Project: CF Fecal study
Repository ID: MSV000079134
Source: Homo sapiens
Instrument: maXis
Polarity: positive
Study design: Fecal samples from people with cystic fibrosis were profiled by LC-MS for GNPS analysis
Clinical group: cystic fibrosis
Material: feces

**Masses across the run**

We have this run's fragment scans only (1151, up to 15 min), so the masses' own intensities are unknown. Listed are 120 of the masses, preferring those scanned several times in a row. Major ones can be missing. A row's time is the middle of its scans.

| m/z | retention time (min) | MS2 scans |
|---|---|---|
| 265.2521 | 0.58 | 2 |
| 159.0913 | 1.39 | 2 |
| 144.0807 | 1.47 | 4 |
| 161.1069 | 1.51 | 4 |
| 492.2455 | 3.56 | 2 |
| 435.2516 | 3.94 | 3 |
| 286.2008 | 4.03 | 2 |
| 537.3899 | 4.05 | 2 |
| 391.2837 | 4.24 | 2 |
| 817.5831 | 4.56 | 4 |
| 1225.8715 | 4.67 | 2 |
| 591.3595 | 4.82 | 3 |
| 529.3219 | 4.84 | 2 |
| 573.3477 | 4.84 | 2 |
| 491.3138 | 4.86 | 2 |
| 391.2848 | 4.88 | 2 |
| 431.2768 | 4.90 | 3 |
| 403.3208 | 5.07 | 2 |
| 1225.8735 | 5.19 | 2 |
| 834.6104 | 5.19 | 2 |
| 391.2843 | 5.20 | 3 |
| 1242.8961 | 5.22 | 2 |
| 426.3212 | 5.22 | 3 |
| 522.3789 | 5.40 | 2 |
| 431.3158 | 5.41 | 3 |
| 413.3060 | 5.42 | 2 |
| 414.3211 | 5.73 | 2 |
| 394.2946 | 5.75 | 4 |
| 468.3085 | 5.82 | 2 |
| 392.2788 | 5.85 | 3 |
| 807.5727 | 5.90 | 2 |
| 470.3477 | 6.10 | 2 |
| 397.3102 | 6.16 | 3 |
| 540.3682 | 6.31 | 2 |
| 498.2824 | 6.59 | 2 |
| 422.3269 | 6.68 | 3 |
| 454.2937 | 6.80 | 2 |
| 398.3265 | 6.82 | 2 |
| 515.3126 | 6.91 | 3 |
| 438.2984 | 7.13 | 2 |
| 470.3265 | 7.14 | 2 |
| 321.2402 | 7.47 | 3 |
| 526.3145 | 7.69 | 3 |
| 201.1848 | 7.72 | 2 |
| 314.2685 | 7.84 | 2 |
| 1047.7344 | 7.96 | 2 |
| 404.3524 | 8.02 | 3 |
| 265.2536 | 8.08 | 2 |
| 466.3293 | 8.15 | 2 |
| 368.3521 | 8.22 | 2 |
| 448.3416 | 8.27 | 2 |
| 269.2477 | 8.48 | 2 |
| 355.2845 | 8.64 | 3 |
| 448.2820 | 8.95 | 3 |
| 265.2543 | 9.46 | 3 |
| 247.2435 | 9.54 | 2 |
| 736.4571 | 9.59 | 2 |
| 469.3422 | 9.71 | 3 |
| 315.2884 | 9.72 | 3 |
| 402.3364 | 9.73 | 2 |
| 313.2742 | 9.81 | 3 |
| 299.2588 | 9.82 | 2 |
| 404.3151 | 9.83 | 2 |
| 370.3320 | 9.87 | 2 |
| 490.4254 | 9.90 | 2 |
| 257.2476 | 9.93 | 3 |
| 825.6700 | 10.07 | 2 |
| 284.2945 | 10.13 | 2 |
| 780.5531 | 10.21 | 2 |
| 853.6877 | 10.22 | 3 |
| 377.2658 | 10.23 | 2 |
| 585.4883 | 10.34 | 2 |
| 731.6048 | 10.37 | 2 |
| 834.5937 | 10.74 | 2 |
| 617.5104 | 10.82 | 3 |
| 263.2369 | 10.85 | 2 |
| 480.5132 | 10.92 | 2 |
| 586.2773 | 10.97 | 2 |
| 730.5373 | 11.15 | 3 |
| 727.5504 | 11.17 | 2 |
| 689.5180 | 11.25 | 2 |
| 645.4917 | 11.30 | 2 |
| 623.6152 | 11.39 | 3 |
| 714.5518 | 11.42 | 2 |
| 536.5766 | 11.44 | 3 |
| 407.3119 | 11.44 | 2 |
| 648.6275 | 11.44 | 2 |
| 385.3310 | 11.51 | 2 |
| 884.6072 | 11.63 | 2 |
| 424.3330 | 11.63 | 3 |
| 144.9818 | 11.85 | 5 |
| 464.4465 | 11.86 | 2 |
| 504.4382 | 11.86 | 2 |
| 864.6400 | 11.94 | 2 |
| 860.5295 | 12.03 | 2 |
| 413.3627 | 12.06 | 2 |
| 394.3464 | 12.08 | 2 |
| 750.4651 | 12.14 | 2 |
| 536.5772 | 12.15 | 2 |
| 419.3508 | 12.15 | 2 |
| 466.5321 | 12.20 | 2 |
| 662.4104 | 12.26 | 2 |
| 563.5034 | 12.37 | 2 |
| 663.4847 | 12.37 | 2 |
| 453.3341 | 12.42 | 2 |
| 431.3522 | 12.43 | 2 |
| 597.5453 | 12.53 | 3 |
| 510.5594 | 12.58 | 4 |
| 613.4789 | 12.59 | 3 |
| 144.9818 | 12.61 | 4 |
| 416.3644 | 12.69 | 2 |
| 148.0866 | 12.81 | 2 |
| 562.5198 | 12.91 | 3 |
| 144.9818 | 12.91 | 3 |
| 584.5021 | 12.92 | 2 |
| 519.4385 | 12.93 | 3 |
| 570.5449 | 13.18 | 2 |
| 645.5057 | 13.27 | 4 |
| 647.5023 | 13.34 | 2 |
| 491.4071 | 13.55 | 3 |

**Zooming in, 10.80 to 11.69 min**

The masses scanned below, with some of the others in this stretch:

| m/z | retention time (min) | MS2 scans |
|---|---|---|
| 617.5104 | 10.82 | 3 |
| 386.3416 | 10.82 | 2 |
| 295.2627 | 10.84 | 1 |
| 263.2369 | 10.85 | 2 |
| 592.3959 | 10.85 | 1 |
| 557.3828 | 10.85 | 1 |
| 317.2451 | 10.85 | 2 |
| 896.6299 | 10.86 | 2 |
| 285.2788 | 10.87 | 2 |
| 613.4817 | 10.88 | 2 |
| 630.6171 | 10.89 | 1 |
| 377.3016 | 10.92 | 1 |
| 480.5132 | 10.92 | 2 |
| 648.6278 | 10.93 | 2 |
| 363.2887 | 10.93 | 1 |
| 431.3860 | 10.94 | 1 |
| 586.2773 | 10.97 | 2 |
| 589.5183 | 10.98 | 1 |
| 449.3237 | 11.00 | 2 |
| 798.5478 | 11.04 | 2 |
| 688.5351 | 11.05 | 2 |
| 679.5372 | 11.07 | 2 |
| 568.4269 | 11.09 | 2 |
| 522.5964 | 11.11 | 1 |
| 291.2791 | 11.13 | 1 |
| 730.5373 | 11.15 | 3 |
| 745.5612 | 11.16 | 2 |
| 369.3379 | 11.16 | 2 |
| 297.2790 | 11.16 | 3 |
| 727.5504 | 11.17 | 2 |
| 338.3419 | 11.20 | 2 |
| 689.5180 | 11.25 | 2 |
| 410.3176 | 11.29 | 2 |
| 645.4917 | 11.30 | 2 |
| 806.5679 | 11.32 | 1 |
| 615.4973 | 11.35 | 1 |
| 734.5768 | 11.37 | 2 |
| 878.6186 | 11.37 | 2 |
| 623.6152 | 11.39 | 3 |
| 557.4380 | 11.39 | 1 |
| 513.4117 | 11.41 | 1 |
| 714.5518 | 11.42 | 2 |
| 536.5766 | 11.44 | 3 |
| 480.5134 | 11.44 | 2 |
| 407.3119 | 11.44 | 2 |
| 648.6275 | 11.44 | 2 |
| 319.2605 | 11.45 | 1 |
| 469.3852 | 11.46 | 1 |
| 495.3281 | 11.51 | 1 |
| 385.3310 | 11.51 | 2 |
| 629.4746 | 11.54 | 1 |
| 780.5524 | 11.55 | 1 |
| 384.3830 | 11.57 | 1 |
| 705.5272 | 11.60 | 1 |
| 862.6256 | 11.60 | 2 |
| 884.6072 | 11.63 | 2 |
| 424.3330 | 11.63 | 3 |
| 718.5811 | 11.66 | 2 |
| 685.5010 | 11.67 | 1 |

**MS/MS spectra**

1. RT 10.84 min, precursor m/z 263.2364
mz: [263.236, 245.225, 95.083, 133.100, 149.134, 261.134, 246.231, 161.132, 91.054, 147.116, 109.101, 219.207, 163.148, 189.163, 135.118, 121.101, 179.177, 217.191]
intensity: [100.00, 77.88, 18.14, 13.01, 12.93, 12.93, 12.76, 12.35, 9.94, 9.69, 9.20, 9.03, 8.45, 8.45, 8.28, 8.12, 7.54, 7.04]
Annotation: Ion formula C18H31O+; adduct and structure open. Possibly formed in the source. Estimated probability 1.00.
Assigned peaks: 263.236 precursor; 245.225 C18H29+; 189.163 C14H21+; 163.148 C12H19+; 161.132 C12H17+; 147.116 C11H15+; 133.100 C10H13+; 121.101 C9H13+; 109.101 C8H13+; 91.054 C7H7+

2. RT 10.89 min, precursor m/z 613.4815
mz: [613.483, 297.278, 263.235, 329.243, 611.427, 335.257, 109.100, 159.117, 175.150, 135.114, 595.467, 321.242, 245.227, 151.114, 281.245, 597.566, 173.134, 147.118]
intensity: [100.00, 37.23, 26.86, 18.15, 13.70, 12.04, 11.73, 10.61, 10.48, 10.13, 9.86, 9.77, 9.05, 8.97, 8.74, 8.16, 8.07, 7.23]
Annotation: Ion formula probably C39H65O5+.

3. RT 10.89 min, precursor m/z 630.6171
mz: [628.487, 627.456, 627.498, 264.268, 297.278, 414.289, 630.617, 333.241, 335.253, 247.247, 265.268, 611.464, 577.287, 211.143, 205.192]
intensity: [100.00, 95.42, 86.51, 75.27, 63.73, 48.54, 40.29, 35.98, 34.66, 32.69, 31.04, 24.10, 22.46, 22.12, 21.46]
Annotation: Ion formula probably C42H80NO2+. This ion alone may not settle the call.

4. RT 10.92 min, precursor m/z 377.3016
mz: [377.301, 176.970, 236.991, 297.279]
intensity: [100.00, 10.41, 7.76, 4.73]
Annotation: Ion formula probably C22H42NaO3+. This ion alone may not settle the call.

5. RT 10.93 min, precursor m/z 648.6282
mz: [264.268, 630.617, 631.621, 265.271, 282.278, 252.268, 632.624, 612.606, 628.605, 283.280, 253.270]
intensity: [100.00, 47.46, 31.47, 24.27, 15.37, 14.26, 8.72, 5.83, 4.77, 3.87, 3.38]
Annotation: ceramide; Cer 18:1;O2/24:1; C42H81NO3; [M+H]+.
Assigned peaks: 630.617 C42H80NO2+; 612.606 C42H78NO+; 282.278 C18H36NO+; 264.268 C18H34N+; 252.268 C17H34N+

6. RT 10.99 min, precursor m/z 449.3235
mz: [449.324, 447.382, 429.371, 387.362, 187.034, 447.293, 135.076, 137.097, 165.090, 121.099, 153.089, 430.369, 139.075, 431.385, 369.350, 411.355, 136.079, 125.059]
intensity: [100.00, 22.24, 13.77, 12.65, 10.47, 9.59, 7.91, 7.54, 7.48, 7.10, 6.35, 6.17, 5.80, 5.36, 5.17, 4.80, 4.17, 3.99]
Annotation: Ion formula C25H46NaO5+; adduct and structure open. This ion alone may not settle the call.

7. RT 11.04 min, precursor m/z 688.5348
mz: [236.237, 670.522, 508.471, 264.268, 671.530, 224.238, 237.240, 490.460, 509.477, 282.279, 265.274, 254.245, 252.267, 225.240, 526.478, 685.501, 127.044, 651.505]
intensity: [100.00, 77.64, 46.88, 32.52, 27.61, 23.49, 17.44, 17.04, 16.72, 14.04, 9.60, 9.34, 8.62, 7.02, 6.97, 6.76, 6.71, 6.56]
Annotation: Tentatively the lipid HexCer 32:1;O3 (C38H73NO9, [M+H]+). Estimated probability 0.66.
Assigned peaks: 670.522 C38H72NO8+; 508.471 C32H62NO3+; 490.460 C32H60NO2+; 282.279 C18H36NO+; 264.268 C18H34N+; 252.267 C17H34N+; 236.237 C16H30N+; 224.238 C15H30N+

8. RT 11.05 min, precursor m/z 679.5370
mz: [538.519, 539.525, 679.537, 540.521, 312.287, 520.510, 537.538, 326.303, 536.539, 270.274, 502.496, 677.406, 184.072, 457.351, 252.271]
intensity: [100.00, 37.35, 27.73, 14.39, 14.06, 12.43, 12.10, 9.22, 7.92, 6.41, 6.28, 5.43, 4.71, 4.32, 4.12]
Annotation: Ion C36H76N2O7P+, likely [M+H]+ of C36H75N2O7P; structure open. Estimated probability 0.95.
Assigned peaks: 679.537 precursor; 538.519 C34H68NO3+; 536.539 C35H70NO2+; 520.510 C34H66NO2+; 502.496 C34H64NO+; 184.072 C5H15NO4P+

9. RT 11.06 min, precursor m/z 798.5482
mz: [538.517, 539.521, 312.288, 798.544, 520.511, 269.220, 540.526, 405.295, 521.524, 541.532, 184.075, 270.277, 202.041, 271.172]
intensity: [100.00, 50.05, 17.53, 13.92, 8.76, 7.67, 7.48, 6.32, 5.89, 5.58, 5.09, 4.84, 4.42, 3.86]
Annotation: Ion C40H81NO12P+, likely [M+H]+ of C40H80NO12P; structure open. Estimated probability 0.97.
Assigned peaks: 798.544 precursor; 541.532 C38H69O+; 538.517 C34H68NO3+; 312.288 C19H38NO2+; 184.075 C12H10NO+

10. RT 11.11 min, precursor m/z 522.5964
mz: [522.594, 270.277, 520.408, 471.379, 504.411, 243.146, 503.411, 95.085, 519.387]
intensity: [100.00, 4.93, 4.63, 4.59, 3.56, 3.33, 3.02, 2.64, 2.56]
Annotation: Ion formula probably C36H76N+.

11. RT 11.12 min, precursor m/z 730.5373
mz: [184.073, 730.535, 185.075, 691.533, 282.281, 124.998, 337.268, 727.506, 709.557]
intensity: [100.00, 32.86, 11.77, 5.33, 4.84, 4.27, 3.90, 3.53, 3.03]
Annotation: Lipid: PC 32:2 (C40H76NO8P, [M+H]+).
Assigned peaks: 730.535 precursor; 184.073 C5H15NO4P+

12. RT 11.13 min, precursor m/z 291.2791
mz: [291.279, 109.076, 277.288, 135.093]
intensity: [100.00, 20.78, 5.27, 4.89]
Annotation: Ion C19H35N2+, likely [M+H]+ of C19H34N2; structure open. Estimated probability 0.81.
Assigned peaks: 291.279 precursor; 109.076 C6H9N2+

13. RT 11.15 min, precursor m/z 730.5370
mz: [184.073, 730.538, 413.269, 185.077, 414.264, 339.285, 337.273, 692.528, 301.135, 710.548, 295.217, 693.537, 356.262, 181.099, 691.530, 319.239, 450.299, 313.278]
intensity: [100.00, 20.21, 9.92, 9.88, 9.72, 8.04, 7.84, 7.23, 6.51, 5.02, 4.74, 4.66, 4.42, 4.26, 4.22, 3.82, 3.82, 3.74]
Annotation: Fragments are those of a phosphatidylcholine. Mass fits PC 32:2, C40H76NO8P, as [M+H]+. Sum composition; the individual chains are not resolved.
Assigned peaks: 730.538 precursor; 337.273 C21H37O3+; 184.073 C5H15NO4P+; 181.099 C7H18O3P+

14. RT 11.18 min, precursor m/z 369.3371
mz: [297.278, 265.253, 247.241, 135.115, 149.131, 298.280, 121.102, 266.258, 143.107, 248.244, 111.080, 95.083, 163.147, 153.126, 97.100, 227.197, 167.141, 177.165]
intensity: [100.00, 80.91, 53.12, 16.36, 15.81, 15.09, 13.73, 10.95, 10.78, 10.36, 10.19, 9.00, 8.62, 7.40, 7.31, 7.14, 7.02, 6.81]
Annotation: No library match. Formula candidates: C23H45O3+, score 0.13. Low-mass fragments fit 143.107 C8H15O2+, 111.080 C7H11O+.

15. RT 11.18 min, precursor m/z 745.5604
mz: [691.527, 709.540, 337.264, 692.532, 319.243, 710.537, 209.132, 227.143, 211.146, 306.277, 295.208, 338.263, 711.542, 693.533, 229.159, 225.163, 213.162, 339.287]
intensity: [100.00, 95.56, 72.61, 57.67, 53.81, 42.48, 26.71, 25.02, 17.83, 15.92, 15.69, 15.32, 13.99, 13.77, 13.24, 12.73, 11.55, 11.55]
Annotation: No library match. No confident formula. Neutral losses: 2 H2O to 709.540, 3 H2O to 691.527.

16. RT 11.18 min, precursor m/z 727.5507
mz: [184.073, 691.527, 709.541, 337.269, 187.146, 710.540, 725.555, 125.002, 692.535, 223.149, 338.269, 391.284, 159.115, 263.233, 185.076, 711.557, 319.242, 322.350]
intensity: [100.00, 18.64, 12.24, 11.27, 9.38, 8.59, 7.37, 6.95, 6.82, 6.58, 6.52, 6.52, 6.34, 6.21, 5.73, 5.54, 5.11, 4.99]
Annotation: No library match. No confident formula. Neutral losses: H2O to 709.541, 2 H2O to 691.527.

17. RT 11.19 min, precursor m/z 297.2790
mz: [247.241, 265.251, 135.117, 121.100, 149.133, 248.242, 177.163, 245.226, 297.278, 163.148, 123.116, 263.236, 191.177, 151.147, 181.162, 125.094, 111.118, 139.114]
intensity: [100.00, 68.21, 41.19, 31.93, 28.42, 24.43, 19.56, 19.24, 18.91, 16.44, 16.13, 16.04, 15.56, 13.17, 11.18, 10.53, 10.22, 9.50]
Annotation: Tentatively the lipid FA 18:1 methyl ester (C19H36O2, [M+H]+). A better scan would help confirm this. Estimated probability 0.56.
Assigned peaks: 297.278 precursor; 265.251 C18H33O+; 263.236 C18H31O+; 247.241 C18H31+; 245.226 C18H29+; 163.148 C12H19+; 151.147 C11H19+; 135.117 C10H15+

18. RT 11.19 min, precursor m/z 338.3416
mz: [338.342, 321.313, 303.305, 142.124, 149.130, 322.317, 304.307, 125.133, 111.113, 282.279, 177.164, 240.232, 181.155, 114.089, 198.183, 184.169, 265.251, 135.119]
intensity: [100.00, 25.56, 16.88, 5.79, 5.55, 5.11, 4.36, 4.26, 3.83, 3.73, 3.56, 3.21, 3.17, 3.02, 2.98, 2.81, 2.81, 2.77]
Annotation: Ion formula C22H44NO+; adduct and structure open.

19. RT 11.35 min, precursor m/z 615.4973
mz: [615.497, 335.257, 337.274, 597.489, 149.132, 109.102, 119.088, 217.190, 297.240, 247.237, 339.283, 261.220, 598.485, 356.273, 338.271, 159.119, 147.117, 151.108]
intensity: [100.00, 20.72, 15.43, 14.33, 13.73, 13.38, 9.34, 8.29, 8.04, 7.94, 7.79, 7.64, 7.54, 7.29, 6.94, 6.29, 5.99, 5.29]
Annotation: Ion C39H67O5+, likely [M+H]+ of C39H66O5; structure open. Estimated probability 0.98.
Assigned peaks: 615.497 precursor; 597.489 C39H65O4+; 337.274 C21H37O3+; 335.257 C21H35O3+; 261.220 C18H29O+; 149.132 C11H17+; 147.117 C11H15+; 109.102 C8H13+

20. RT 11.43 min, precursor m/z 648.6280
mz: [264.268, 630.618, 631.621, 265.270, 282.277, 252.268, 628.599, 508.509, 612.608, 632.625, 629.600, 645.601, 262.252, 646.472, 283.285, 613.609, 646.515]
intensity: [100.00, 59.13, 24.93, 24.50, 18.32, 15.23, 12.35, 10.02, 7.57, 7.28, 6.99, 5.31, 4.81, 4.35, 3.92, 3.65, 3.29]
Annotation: Fragments are those of a ceramide. Mass fits Cer 18:1;O2/24:1, C42H81NO3, as [M+H]+.
Assigned peaks: 630.618 C42H80NO2+; 612.608 C42H78NO+; 508.509 C33H66NO2+; 282.277 C18H36NO+; 264.268 C18H34N+; 262.252 C18H32N+; 252.268 C17H34N+

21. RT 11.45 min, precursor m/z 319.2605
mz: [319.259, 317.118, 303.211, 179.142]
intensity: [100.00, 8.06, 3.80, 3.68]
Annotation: Ion formula C19H36NaO2+; adduct and structure open. This ion alone may not settle the call.

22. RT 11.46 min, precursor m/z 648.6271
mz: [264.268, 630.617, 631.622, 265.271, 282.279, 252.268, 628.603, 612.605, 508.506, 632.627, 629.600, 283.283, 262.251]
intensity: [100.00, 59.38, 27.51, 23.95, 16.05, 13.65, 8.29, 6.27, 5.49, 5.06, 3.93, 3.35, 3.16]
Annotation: Level 3: Cer 18:1;O2/24:1 | C42H81NO3 | [M+H]+.
Assigned peaks: 630.617 C42H80NO2+; 612.605 C42H78NO+; 508.506 C33H66NO2+; 282.279 C18H36NO+; 264.268 C18H34N+; 252.268 C17H34N+

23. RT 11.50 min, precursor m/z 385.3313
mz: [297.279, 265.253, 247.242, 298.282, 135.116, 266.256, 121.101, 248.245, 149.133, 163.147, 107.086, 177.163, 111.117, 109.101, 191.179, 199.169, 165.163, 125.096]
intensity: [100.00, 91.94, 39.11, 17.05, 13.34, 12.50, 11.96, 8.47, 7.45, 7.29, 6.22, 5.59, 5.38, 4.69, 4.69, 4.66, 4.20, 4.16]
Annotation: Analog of Methyl 12-hydroxyoctadecanoate (CCCCCCC(O)CCCCCCCCCCC(=O)OC); mass difference +70.0419, +C4H6O. Formula C23H44O4, [M+H]+. Treat the relationship as a lead only.
Assigned peaks: 297.279 C19H37O2+; 265.253 C18H33O+; 199.169 C12H23O2+; 191.179 C14H23+; 177.163 C13H21+; 165.163 C12H21+; 163.147 C12H19+; 149.133 C11H17+; 135.116 C10H15+; 125.096 C8H13O+; 121.101 C9H13+; 111.117 C8H15+; 109.101 C8H13+; 107.086 C8H11+

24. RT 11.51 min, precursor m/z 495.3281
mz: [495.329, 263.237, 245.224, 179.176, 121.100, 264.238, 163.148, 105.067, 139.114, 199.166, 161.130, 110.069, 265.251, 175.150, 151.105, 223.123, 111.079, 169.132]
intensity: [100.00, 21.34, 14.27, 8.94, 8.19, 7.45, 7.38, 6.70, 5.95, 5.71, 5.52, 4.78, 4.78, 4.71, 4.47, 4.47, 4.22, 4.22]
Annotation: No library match. No confident formula. Low-mass fragments fit 163.148 C12H19+, 121.100 C9H13+.

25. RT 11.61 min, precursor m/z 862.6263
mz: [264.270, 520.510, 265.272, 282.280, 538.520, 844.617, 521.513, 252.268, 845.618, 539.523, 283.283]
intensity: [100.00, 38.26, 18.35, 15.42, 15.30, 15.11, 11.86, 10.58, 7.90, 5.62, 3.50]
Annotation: Lipid Hex2Cer 18:1;O2/16:0 (C46H87NO13, [M+H]+), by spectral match. Double-bond positions are not determined.
Assigned peaks: 844.617 C46H86NO12+; 538.520 C34H68NO3+; 520.510 C34H66NO2+; 282.280 C18H36NO+; 252.268 C17H34N+

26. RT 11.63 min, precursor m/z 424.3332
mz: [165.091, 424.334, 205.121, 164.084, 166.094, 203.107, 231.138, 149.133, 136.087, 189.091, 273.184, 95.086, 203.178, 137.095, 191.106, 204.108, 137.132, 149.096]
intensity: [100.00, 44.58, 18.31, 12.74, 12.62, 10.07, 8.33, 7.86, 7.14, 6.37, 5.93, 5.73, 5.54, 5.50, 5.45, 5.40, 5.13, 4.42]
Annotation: Level 4: C29H44O2+.
Assigned peaks: 424.334 precursor; 273.184 C18H25O2+; 231.138 C15H19O2+; 205.121 C13H17O2+; 203.178 C15H23+; 203.107 C13H15O2+; 191.106 C12H15O2+; 189.091 C12H13O2+; 165.091 C10H13O2+; 164.084 C10H12O2+•; 149.133 C11H17+; 149.096 C10H13O+; 137.132 C10H17+; 137.095 C9H13O+; 95.086 C7H11+

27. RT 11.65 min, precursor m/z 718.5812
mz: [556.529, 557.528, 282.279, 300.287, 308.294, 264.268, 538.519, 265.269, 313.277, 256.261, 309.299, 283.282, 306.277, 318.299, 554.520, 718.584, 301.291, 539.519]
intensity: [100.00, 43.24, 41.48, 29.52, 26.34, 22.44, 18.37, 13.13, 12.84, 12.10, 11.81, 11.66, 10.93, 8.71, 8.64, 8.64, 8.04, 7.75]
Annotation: Lipid HexCer 34:0;O3 (C40H79NO9, [M+H]+); chains and positions are not fixed. Estimated probability 0.92.
Assigned peaks: 718.584 precursor; 557.528 C38H69O2+; 556.529 C34H70NO4+; 538.519 C34H68NO3+; 318.299 C18H40NO3+; 313.277 C22H35N+•; 308.294 C20H38NO+; 282.279 C18H36NO+; 264.268 C18H34N+

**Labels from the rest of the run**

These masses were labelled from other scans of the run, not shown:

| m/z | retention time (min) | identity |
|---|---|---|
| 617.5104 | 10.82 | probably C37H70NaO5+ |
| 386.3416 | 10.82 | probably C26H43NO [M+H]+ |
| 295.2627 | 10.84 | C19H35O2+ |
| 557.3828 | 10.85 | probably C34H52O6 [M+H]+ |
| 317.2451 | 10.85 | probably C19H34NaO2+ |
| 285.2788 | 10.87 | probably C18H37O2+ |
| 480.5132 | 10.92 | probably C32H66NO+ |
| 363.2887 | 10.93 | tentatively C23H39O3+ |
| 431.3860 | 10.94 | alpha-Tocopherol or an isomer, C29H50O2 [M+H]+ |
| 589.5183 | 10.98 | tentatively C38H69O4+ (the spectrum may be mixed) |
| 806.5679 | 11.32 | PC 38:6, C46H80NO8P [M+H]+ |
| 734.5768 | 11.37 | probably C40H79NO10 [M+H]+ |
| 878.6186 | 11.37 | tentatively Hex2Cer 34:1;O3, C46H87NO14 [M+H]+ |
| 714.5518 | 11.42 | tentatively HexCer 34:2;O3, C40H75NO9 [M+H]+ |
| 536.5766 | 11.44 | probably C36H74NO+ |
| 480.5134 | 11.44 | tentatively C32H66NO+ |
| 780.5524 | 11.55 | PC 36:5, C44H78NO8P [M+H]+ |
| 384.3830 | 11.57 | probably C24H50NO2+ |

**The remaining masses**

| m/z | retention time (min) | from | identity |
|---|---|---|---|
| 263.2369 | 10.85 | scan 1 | C18H31O+ |
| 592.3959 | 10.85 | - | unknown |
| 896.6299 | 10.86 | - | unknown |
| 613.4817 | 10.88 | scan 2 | tentatively C39H65O5+ |
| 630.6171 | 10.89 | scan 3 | tentatively C42H80NO2+ |
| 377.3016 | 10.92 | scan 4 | tentatively C22H42NaO3+ |
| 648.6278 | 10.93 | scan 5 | Cer 18:1;O2/24:1, C42H81NO3 [M+H]+ |
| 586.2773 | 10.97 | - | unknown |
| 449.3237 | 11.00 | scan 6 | probably C25H46NaO5+ |
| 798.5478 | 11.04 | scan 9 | probably C40H80NO12P [M+H]+ |
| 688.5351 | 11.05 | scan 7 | tentatively HexCer 32:1;O3, C38H73NO9 [M+H]+ |
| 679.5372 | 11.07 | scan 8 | probably C36H75N2O7P [M+H]+ |
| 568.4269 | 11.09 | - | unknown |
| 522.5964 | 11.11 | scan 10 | tentatively C36H76N+ |
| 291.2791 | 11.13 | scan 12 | probably C19H34N2 [M+H]+ |
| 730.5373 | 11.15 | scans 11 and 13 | PC 32:2, C40H76NO8P [M+H]+ |
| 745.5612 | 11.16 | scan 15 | unknown |
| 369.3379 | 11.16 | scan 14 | unknown |
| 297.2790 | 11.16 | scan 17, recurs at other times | tentatively FA 18:1 methyl ester, C19H36O2 [M+H]+ (perhaps background, or a peak's tail) |
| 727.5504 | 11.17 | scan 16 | unknown |
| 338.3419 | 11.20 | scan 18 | probably C22H44NO+ |
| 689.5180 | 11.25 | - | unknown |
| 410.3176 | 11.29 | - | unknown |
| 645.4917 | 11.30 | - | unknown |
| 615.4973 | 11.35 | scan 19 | probably C39H66O5 [M+H]+ |
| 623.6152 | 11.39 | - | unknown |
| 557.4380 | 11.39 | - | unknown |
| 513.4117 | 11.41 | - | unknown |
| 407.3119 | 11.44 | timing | probably [M+Na]+ of the molecule that gives 385.3310 (C23H44O4) |
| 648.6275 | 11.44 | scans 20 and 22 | Cer 18:1;O2/24:1, C42H81NO3 [M+H]+ |
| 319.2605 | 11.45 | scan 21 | probably C19H36NaO2+ |
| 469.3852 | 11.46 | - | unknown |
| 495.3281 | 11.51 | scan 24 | unknown |
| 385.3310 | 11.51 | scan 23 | probably C23H44O4 [M+H]+ |
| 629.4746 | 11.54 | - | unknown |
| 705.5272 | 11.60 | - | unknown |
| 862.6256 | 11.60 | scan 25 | putatively Hex2Cer 18:1;O2/16:0, C46H87NO13 [M+H]+ |
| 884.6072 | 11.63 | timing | probably [M+Na]+ of the molecule that gives 862.6256 (putatively Hex2Cer 18:1;O2/16:0) |
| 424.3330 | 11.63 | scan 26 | C29H44O2+ |
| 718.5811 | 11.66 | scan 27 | HexCer 34:0;O3, C40H79NO9 [M+H]+ |
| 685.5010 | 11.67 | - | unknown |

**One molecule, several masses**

- At 11.51 min, 2 masses probably come from one molecule, C23H44O4: 385.3310 [M+H]+ and 407.3119 [M+Na]+.
- At 11.60 min, 2 masses probably come from one molecule, putatively Hex2Cer 18:1;O2/16:0 (C46H87NO13): 862.6256 [M+H]+ and 884.6072 [M+Na]+.